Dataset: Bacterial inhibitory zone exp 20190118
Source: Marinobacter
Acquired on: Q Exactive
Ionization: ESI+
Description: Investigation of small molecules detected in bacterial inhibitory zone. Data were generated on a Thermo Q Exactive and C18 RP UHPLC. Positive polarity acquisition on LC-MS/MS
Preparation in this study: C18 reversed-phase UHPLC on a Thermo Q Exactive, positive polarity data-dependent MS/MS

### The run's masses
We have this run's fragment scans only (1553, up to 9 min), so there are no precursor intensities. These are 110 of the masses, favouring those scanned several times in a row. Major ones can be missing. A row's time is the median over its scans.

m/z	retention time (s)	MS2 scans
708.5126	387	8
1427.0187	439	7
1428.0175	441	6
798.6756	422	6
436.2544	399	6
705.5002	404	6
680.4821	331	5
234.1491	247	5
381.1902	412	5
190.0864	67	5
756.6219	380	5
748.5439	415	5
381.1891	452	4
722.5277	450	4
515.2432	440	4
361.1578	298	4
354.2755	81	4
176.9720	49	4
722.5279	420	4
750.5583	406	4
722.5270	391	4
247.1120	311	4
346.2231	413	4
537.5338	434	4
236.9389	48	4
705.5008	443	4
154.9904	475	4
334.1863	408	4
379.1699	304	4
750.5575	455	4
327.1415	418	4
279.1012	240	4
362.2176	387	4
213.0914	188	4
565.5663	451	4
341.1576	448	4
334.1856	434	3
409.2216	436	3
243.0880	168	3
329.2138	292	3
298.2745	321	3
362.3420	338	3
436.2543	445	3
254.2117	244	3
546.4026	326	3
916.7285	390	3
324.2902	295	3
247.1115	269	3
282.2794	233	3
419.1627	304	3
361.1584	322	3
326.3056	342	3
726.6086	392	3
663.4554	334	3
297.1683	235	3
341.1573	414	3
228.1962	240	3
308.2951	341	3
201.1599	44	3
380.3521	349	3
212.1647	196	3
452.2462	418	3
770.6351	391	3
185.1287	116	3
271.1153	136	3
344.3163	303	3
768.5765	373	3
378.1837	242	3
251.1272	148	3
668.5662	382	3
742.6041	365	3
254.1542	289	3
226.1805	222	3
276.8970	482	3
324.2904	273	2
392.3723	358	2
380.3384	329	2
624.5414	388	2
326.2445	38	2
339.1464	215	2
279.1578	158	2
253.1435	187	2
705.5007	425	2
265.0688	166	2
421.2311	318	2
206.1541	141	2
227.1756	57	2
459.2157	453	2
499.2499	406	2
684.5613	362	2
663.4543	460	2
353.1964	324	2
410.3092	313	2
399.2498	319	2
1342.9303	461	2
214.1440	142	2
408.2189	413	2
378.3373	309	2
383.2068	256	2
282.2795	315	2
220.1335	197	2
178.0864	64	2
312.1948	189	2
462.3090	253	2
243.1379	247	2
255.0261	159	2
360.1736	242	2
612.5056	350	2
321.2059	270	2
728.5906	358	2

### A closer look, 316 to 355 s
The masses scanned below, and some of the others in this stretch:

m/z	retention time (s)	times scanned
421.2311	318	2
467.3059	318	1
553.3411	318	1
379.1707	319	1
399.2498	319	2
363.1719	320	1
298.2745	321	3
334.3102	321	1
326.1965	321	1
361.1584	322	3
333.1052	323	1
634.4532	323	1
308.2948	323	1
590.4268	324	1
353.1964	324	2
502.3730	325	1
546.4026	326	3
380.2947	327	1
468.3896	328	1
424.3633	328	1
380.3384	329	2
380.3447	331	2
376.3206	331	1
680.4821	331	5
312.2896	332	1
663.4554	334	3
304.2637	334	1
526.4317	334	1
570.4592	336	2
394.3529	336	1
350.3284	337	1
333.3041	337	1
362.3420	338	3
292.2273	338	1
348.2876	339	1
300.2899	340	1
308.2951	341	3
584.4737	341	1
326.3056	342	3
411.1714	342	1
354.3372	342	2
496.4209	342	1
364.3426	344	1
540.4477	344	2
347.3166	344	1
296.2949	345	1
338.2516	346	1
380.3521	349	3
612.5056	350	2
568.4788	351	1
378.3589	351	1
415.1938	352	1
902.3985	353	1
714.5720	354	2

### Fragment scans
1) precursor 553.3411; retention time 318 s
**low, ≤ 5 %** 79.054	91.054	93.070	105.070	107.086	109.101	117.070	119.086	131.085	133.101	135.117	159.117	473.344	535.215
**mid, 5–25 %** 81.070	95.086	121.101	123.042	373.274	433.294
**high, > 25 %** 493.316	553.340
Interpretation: By mass alone: 159.117 C12H15+, 135.117 C10H15+, 133.101 C10H13+, 131.085 C10H11+, 121.101 C9H13+, 119.086 C9H11+, 117.070 C9H9+, 109.101 C8H13+, 107.086 C8H11+, 105.070 C8H9+, 95.086 C7H11+, 93.070 C7H9+, 91.054 C7H7+, 81.070 C6H9+, 79.054 C6H7+. No formula scored well. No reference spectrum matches.

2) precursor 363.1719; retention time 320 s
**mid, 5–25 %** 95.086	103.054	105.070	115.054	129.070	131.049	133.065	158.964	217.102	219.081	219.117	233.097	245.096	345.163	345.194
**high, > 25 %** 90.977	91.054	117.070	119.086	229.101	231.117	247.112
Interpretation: Precursor loses H2O to 345.163. Candidate ion formulas, none certain: C20H28O4P+ 0.80; C22H23N2O3+ 0.10. Top candidate: [M+H]+ of C20H27O4P. Under C20H28O4P+: fragment formulas: 345.163 C20H26O3P+, 247.112 C18H15O+, 245.096 C18H13O+, 233.097 C17H13O+, 231.117 C18H15+, 229.101 C18H13+, 219.117 C17H15+, 217.102 C17H13+, 133.065 C9H9O+, 131.049 C9H7O+, 129.070 C10H9+, 119.086 C9H11+, 117.070 C9H9+, 115.054 C9H7+, 105.070 C8H9+, 103.054 C8H7+, 95.086 C7H11+, 91.054 C7H7+. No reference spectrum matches.

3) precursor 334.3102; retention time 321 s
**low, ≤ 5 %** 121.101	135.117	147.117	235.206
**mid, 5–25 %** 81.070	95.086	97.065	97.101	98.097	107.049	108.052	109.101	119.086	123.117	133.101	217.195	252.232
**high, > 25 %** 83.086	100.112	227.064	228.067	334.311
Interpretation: Ion formula C22H40NO+; adduct and structure open. Estimated probability 0.91.
Peak formulas, by exact mass:
  81.070: C6H9+
  83.086: C6H11+
  95.086: C7H11+
  97.065: C6H9O+
  97.101: C7H13+
  98.097: C6H12N+
  100.112: C6H14N+
  107.049: C7H7O+
  109.101: C8H13+
  119.086: C9H11+
  121.101: C9H13+
  123.117: C9H15+
  133.101: C10H13+
  135.117: C10H15+
  147.117: C11H15+
  217.195: C16H25+
  235.206: C16H27O+ (loss of C6H13N)
  252.232: C16H30NO+ (loss of C6H10)
  334.311: precursor

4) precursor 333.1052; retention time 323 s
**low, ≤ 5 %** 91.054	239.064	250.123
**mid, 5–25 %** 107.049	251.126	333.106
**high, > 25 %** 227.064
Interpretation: C20H17N2OS+; most likely C20H16N2OS as [M+H]+. No structure assigned. Estimated probability 0.96. Likely class: Benzothiazoles.
Structure candidates for C20H16N2OS [M+H]+, most likely first:
  2-[[4-(1,3-benzothiazol-2-yl)anilino]methyl]phenol, Oc1ccccc1CNc1ccc(-c2nc3ccccc3s2)cc1 (0.09)
  Oc1ccccc1CNc1ccccc1-c1nc2ccccc2s1 (in silico) (0.06)
  not listed (0.85)
Peak formulas, by exact mass:
  107.049: C7H7O+
  227.064: C13H11N2S+
  333.106: precursor

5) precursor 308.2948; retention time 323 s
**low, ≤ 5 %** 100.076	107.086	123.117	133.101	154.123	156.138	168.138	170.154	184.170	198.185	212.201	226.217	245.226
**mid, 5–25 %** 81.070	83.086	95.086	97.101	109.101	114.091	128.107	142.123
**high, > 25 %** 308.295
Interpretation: Ion formula C20H38NO+; adduct and structure open. Estimated probability 0.99. Likely class: Fatty Acyls.
Peak formulas, by exact mass:
  81.070: C6H9+
  83.086: C6H11+
  95.086: C7H11+
  97.101: C7H13+
  100.076: C5H10NO+
  107.086: C8H11+
  109.101: C8H13+
  114.091: C6H12NO+
  123.117: C9H15+
  128.107: C7H14NO+
  133.101: C10H13+
  142.123: C8H16NO+
  154.123: C9H16NO+
  156.138: C9H18NO+
  168.138: C10H18NO+
  170.154: C10H20NO+
  184.170: C11H22NO+
  198.185: C12H24NO+
  212.201: C13H26NO+ (loss of C7H12)
  226.217: C14H28NO+ (loss of C6H10)
  245.226: C18H29+
  308.295: precursor

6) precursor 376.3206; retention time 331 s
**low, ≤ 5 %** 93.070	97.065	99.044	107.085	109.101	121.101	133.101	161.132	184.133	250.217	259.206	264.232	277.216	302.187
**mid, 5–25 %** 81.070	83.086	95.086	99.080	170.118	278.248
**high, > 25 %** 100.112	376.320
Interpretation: Tentative composition C24H42NO2+. Estimated probability 0.62.
Peak formulas, by exact mass:
  81.070: C6H9+
  83.086: C6H11+
  93.070: C7H9+
  95.086: C7H11+
  97.065: C6H9O+
  99.044: C5H7O2+
  99.080: C6H11O+
  100.112: C6H14N+
  107.085: C8H11+
  109.101: C8H13+
  121.101: C9H13+
  133.101: C10H13+
  161.132: C12H17+
  170.118: C9H16NO2+
  184.133: C10H18NO2+
  250.217: C16H28NO+
  259.206: C18H27O+
  264.232: C17H30NO+
  277.216: C18H29O2+ (loss of C6H13N)
  278.248: C18H32NO+ (loss of C6H10O)
  376.320: precursor

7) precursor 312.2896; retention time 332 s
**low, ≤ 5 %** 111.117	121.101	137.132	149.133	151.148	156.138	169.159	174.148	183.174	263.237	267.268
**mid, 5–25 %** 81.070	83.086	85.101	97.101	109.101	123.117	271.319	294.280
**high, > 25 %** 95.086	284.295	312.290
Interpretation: Ion formula C19H38NO2+; adduct and structure open. Estimated probability 1.00.
Peak formulas, by exact mass:
  81.070: C6H9+
  83.086: C6H11+
  85.101: C6H13+
  95.086: C7H11+
  97.101: C7H13+
  109.101: C8H13+
  123.117: C9H15+
  284.295: C18H38NO+ (loss of CO)
  294.280: C19H36NO+ (loss of H2O)
  312.290: precursor

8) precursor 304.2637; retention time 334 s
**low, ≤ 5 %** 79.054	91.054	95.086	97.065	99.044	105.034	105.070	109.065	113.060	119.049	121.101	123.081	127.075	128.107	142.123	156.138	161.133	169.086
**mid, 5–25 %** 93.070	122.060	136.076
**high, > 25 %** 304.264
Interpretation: Tentative composition C20H34NO+. Estimated probability 0.73.
Peak formulas, by exact mass:
  79.054: C6H7+
  91.054: C7H7+
  93.070: C7H9+
  95.086: C7H11+
  97.065: C6H9O+
  105.034: C7H5O+
  105.070: C8H9+
  109.065: C7H9O+
  119.049: C8H7O+
  121.101: C9H13+
  122.060: C7H8NO+
  123.081: C8H11O+
  128.107: C7H14NO+
  136.076: C8H10NO+
  142.123: C8H16NO+
  156.138: C9H18NO+
  161.133: C12H17+
  304.264: precursor

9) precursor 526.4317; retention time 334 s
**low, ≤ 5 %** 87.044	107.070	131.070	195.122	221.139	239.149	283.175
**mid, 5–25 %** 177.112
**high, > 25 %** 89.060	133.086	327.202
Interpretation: C27H60NO8+; most likely C27H56O8 as [M+NH4]+. No structure assigned. Estimated probability 0.99.
Structure candidates for C27H56O8 [M+NH4]+, most likely first:
  CCCCCCCCCCCCCOCCOCCOCCOCCOCCOCCOCCO (0.19)
  CCCCCCCCCCCC(C)OCCOCCOCCOCCOCCOCCOCCO (in silico) (0.10)
  not listed (0.71)
Peak formulas, by exact mass:
  283.175: C12H27O7+
  327.202: C14H31O8+

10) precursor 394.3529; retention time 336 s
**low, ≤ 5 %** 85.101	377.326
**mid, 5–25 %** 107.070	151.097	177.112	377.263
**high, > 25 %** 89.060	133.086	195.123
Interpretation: C21H48NO5+; most likely C21H44O5 as [M+NH4]+. No structure assigned. Estimated probability 0.98.
Structure candidates for C21H44O5 [M+NH4]+, most likely first:
  2-[2-[2-(2-tridecoxyethoxy)ethoxy]ethoxy]ethanol, CCCCCCCCCCCCCOCCOCCOCCOCCO (0.13)
  2-[2-[2-(2-tridecan-7-yloxyethoxy)ethoxy]ethoxy]ethanol, CCCCCCC(CCCCCC)OCCOCCOCCOCCO (0.06)
  CCCCCCCCCCCC(C)OCCOCCOCCOCCO (in silico) (0.04)
  not listed (0.77)
Peak formulas, by exact mass:
  107.070: C4H11O3+
  151.097: C6H15O4+
  195.123: C8H19O5+

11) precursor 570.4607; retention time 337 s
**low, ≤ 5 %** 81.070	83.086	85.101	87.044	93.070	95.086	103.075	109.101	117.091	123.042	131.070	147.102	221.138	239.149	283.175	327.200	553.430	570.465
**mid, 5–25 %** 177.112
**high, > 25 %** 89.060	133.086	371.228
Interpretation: C29H64NO9+; most likely C29H60O9 as [M+NH4]+. No structure assigned. Estimated probability 0.94.
Structure candidates for C29H60O9 [M+NH4]+, most likely first:
  CCCCCCCCCCCC(C)OCCOCCOCCOCCOCCOCCOCCOCCO (0.26)
  CCCCCCCCCCCCCOCCOCCOCCOCCOCCOCCOCCOCCO (0.14)
  CCCCCCCCCCC(CC)OCCOCCOCCOCCOCCOCCOCCOCCO (in silico) (0.04)
  CCCCCCC(CCCCCC)OCCOCCOCCOCCOCCOCCOCCOCCO (in silico) (0.03)
  not listed (0.53)
Peak formulas, by exact mass:
  87.044: C4H7O2+
  89.060: C4H9O2+
  117.091: C6H13O2+
  133.086: C6H13O3+
  177.112: C8H17O4+
  283.175: C12H27O7+
  371.228: C16H35O9+

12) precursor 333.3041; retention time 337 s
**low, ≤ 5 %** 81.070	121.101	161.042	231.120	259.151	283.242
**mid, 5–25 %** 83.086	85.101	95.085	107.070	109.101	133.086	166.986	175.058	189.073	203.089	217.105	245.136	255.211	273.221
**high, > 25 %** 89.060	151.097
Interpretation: By mass alone: 133.086 C6H13O3+, 109.101 C8H13+, 107.070 C4H11O3+, 95.085 C7H11+, 89.060 C4H9O2+, 85.101 C6H13+, 83.086 C6H11+. No formula scored well. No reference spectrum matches.

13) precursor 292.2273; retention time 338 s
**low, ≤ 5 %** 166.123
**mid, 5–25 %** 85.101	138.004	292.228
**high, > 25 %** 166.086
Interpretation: C18H30NO2+; most likely C18H29NO2 as [M+H]+. No structure assigned. Estimated probability 0.98.
Structure candidates for C18H29NO2 [M+H]+, most likely first:
  2-(nonan-2-ylamino)-3-phenylpropanoic acid, CCCCCCCC(C)NC(Cc1ccccc1)C(=O)O (0.24)
  not listed (0.76)
Peak formulas, by exact mass:
  85.101: C6H13+
  166.086: C9H12NO2+
  292.228: precursor

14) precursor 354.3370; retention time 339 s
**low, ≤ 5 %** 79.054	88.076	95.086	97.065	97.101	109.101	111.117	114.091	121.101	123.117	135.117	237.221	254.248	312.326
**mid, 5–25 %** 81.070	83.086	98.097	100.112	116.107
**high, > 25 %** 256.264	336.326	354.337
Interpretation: C22H44NO2+; most likely C22H43NO2 as [M+H]+. No structure assigned. Estimated probability 0.95.
Peak formulas, by exact mass:
  81.070: C6H9+
  83.086: C6H11+
  98.097: C6H12N+
  100.112: C6H14N+
  116.107: C6H14NO+
  256.264: C16H34NO+ (loss of C6H10O)
  336.326: C22H42NO+ (loss of H2O)
  354.337: precursor

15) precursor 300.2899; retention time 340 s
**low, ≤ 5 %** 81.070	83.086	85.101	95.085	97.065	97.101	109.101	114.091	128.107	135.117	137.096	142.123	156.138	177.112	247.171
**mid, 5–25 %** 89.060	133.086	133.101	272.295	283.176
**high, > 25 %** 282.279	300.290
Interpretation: Ion formula C18H38NO2+; adduct and structure open. May be an in-source fragment. Estimated probability 0.99.
Peak formulas, by exact mass:
  114.091: C6H12NO+
  128.107: C7H14NO+
  133.101: C10H13+
  272.295: C17H38NO+ (loss of CO)
  282.279: C18H36NO+ (loss of H2O)
  300.290: precursor

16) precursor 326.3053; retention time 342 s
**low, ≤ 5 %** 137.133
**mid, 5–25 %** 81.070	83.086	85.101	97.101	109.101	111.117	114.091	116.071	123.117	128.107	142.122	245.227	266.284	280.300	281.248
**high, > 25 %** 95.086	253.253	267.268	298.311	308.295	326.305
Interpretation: C20H40NO2+; most likely C20H39NO2 as [M+H]+. No structure assigned. Estimated probability 0.86.
Peak formulas, by exact mass:
  81.070: C6H9+
  83.086: C6H11+
  85.101: C6H13+
  95.086: C7H11+
  97.101: C7H13+
  109.101: C8H13+
  111.117: C8H15+
  114.091: C6H12NO+
  116.071: C5H10NO2+
  123.117: C9H15+
  128.107: C7H14NO+
  137.133: C10H17+
  142.122: C8H16NO+
  245.227: C18H29+
  253.253: C17H33O+ (loss of C3H7NO)
  266.284: C18H36N+ (loss of C2H4O2)
  267.268: C18H35O+ (loss of C2H5NO)
  280.300: C19H38N+ (loss of CH2O2)
  281.248: C18H33O2+ (loss of C2H7N)
  298.311: C19H40NO+ (loss of CO)
  308.295: C20H38NO+ (loss of H2O)
  326.305: precursor

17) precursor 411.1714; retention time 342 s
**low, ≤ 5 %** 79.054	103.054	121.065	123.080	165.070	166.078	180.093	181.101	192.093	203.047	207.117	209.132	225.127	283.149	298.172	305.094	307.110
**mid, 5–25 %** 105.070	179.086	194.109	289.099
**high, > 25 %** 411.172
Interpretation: C24H28O4P+; most likely C24H27O4P as [M+H]+. No structure assigned. Estimated probability 1.00.
Peak formulas, by exact mass:
  79.054: C6H7+
  103.054: C8H7+
  105.070: C8H9+
  121.065: C8H9O+
  123.080: C8H11O+
  165.070: C13H9+
  166.078: C13H10+•
  179.086: C14H11+
  180.093: C14H12+•
  181.101: C14H13+
  192.093: C15H12+•
  194.109: C15H14+•
  203.047: C8H12O4P+
  207.117: C16H15+
  209.132: C16H17+
  225.127: C16H17O+
  283.149: C22H19+
  289.099: C16H18O3P+
  305.094: C16H18O4P+
  307.110: C16H20O4P+
  411.172: precursor

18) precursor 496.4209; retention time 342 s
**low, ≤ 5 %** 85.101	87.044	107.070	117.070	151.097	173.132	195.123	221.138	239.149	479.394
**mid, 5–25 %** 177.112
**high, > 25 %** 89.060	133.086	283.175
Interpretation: C26H58NO7+; most likely C26H54O7 as [M+NH4]+. No structure assigned. Estimated probability 0.92.
Peak formulas, by exact mass:
  195.123: C8H19O5+
  239.149: C10H23O6+
  283.175: C12H27O7+

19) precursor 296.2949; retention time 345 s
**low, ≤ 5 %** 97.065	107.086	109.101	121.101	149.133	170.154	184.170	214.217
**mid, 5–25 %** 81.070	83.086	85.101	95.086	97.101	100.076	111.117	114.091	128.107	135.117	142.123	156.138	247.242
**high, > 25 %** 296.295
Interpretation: C19H38NO+; most likely C19H37NO as [M+H]+. No structure assigned. Estimated probability 0.79.
Peak formulas, by exact mass:
  81.070: C6H9+
  83.086: C6H11+
  85.101: C6H13+
  95.086: C7H11+
  97.065: C6H9O+
  97.101: C7H13+
  100.076: C5H10NO+
  107.086: C8H11+
  109.101: C8H13+
  111.117: C8H15+
  114.091: C6H12NO+
  121.101: C9H13+
  128.107: C7H14NO+
  135.117: C10H15+
  142.123: C8H16NO+
  149.133: C11H17+
  156.138: C9H18NO+
  170.154: C10H20NO+
  184.170: C11H22NO+
  214.217: C13H28NO+ (loss of C6H10)
  247.242: C18H31+
  296.295: precursor

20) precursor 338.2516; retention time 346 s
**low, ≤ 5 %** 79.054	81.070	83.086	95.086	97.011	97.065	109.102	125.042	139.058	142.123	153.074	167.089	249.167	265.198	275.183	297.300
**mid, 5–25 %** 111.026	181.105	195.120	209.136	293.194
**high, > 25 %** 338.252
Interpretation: C20H36NOS+; most likely C20H35NOS as [M+H]+. No structure assigned. Estimated probability 0.99.
Peak formulas, by exact mass:
  79.054: C6H7+
  81.070: C6H9+
  83.086: C6H11+
  95.086: C7H11+
  97.011: C5H5S+
  97.065: C6H9O+
  109.102: C8H13+
  111.026: C6H7S+
  125.042: C7H9S+
  139.058: C8H11S+
  142.123: C8H16NO+
  153.074: C9H13S+
  167.089: C10H15S+
  181.105: C11H17S+
  195.120: C12H19S+
  209.136: C13H21S+
  249.167: C16H25S+ (loss of C4H11NO)
  265.198: C17H29S+ (loss of C3H7NO)
  275.183: C18H27S+
  293.194: C18H29OS+ (loss of C2H7N)
  338.252: precursor

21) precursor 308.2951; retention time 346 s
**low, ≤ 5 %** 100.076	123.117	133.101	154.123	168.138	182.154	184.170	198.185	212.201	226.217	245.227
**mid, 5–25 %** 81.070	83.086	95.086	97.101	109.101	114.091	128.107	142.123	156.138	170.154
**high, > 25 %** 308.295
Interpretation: Comes out with scan 16, and together they fit one molecule, C20H39NO2, as [M+H]+ there and [M+H-H2O]+ here. So this ion is probably C20H38NO+.
Peak formulas, by exact mass:
  81.070: C6H9+
  83.086: C6H11+
  95.086: C7H11+
  97.101: C7H13+
  100.076: C5H10NO+
  109.101: C8H13+
  114.091: C6H12NO+
  123.117: C9H15+
  128.107: C7H14NO+
  133.101: C10H13+
  142.123: C8H16NO+
  154.123: C9H16NO+
  156.138: C9H18NO+
  168.138: C10H18NO+
  170.154: C10H20NO+
  182.154: C11H20NO+
  184.170: C11H22NO+
  198.185: C12H24NO+
  212.201: C13H26NO+ (loss of C7H12)
  226.217: C14H28NO+ (loss of C6H10)
  245.227: C18H29+
  308.295: precursor

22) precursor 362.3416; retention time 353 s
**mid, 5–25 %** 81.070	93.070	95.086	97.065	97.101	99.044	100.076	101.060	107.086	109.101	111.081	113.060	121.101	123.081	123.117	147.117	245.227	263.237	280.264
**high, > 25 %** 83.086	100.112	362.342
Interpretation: C24H44NO+; most likely C24H43NO as [M+H]+. No structure assigned. Estimated probability 0.74.
Peak formulas, by exact mass:
  81.070: C6H9+
  83.086: C6H11+
  93.070: C7H9+
  95.086: C7H11+
  97.065: C6H9O+
  97.101: C7H13+
  100.076: C5H10NO+
  100.112: C6H14N+
  107.086: C8H11+
  109.101: C8H13+
  111.081: C7H11O+
  121.101: C9H13+
  123.081: C8H11O+
  123.117: C9H15+
  147.117: C11H15+
  245.227: C18H29+
  263.237: C18H31O+ (loss of C6H13N)
  280.264: C18H34NO+ (loss of C6H10)
  362.342: precursor

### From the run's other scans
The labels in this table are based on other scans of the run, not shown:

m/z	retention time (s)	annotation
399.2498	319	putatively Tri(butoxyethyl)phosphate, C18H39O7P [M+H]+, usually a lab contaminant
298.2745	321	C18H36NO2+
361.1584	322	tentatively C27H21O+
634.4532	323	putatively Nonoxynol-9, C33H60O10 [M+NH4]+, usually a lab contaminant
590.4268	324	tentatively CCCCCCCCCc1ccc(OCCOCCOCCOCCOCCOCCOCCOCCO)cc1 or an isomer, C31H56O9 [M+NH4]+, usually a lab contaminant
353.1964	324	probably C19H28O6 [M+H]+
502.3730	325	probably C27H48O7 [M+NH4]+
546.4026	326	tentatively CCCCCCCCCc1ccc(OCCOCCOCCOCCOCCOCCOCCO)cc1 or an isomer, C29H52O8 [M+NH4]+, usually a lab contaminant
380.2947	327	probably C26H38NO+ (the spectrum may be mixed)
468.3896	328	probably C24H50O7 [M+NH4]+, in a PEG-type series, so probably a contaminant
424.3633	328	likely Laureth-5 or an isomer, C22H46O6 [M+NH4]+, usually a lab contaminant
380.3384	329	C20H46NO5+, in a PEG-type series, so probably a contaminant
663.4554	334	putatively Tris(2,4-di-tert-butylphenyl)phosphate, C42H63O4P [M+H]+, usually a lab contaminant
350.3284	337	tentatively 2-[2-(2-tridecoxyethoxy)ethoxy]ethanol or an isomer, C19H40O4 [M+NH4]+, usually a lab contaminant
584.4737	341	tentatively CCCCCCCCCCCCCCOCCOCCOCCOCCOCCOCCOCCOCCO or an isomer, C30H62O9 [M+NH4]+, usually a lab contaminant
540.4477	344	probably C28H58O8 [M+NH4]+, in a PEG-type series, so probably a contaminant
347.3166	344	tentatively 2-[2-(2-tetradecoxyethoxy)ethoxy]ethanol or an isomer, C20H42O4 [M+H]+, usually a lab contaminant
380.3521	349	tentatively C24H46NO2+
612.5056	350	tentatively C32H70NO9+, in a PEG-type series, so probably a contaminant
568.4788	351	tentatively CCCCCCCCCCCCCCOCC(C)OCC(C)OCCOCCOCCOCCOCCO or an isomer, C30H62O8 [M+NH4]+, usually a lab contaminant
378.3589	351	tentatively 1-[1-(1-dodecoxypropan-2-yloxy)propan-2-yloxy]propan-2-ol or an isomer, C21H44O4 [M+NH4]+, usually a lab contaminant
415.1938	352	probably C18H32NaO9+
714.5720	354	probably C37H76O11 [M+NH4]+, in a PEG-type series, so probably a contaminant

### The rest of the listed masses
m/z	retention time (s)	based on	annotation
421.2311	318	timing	probably [M+Na]+ of the molecule that gives 399.2498 (putatively Tri(butoxyethyl)phosphate), usually a lab contaminant
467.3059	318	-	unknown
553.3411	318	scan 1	unknown
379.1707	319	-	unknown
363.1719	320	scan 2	unknown
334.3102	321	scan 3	C22H40NO+
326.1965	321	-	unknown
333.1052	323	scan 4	probably C20H16N2OS [M+H]+
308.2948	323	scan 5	C20H38NO+
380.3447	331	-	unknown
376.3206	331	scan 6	tentatively C24H42NO2+
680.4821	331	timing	probably [M+NH4]+ of the molecule that gives 663.4554 (putatively Tris(2,4-di-tert-butylphenyl)phosphate), usually a lab contaminant
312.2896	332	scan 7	C19H38NO2+
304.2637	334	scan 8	tentatively C20H34NO+
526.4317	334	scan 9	probably C27H56O8 [M+NH4]+, in a PEG-type series, so probably a contaminant
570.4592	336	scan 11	probably C29H60O9 [M+NH4]+, in a PEG-type series, so probably a contaminant
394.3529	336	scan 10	probably C21H44O5 [M+NH4]+, in a PEG-type series, so probably a contaminant
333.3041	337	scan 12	unknown
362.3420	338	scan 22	probably C24H43NO [M+H]+
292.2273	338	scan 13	probably C18H29NO2 [M+H]+
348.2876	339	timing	probably [M+Na]+ of the molecule that gives 326.3056 (C20H39NO2)
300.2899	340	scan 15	C18H38NO2+
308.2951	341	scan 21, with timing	probably [M+H-H2O]+ of the molecule that gives 326.3056 (C20H39NO2)
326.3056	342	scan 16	probably C20H39NO2 [M+H]+
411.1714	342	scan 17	probably C24H27O4P [M+H]+
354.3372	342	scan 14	probably C22H43NO2 [M+H]+
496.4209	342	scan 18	probably C26H54O7 [M+NH4]+, in a PEG-type series, so probably a contaminant
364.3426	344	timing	probably [M+NH4]+ of the molecule that gives 347.3166 (tentatively 2-[2-(2-tetradecoxyethoxy)ethoxy]ethanol or an isomer), usually a lab contaminant
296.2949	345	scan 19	probably C19H37NO [M+H]+
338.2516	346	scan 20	probably C20H35NOS [M+H]+
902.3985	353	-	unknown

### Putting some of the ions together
- At 319 s, 2 masses probably come from one molecule, putatively Tri(butoxyethyl)phosphate (C18H39O7P), usually a lab contaminant: 399.2498 [M+H]+ and 421.2311 [M+Na]+.
- At 334 s, 2 masses probably come from one molecule, putatively Tris(2,4-di-tert-butylphenyl)phosphate (C42H63O4P), usually a lab contaminant: 663.4554 [M+H]+ and 680.4821 [M+NH4]+.
- At 342 s, 3 masses probably come from one molecule, C20H39NO2: 326.3056 [M+H]+, 348.2876 [M+Na]+ and 308.2951 [M+H-H2O]+.
- At 344 s, 2 masses probably come from one molecule, tentatively 2-[2-(2-tetradecoxyethoxy)ethoxy]ethanol or an isomer (C20H42O4), usually a lab contaminant: 347.3166 [M+H]+ and 364.3426 [M+NH4]+.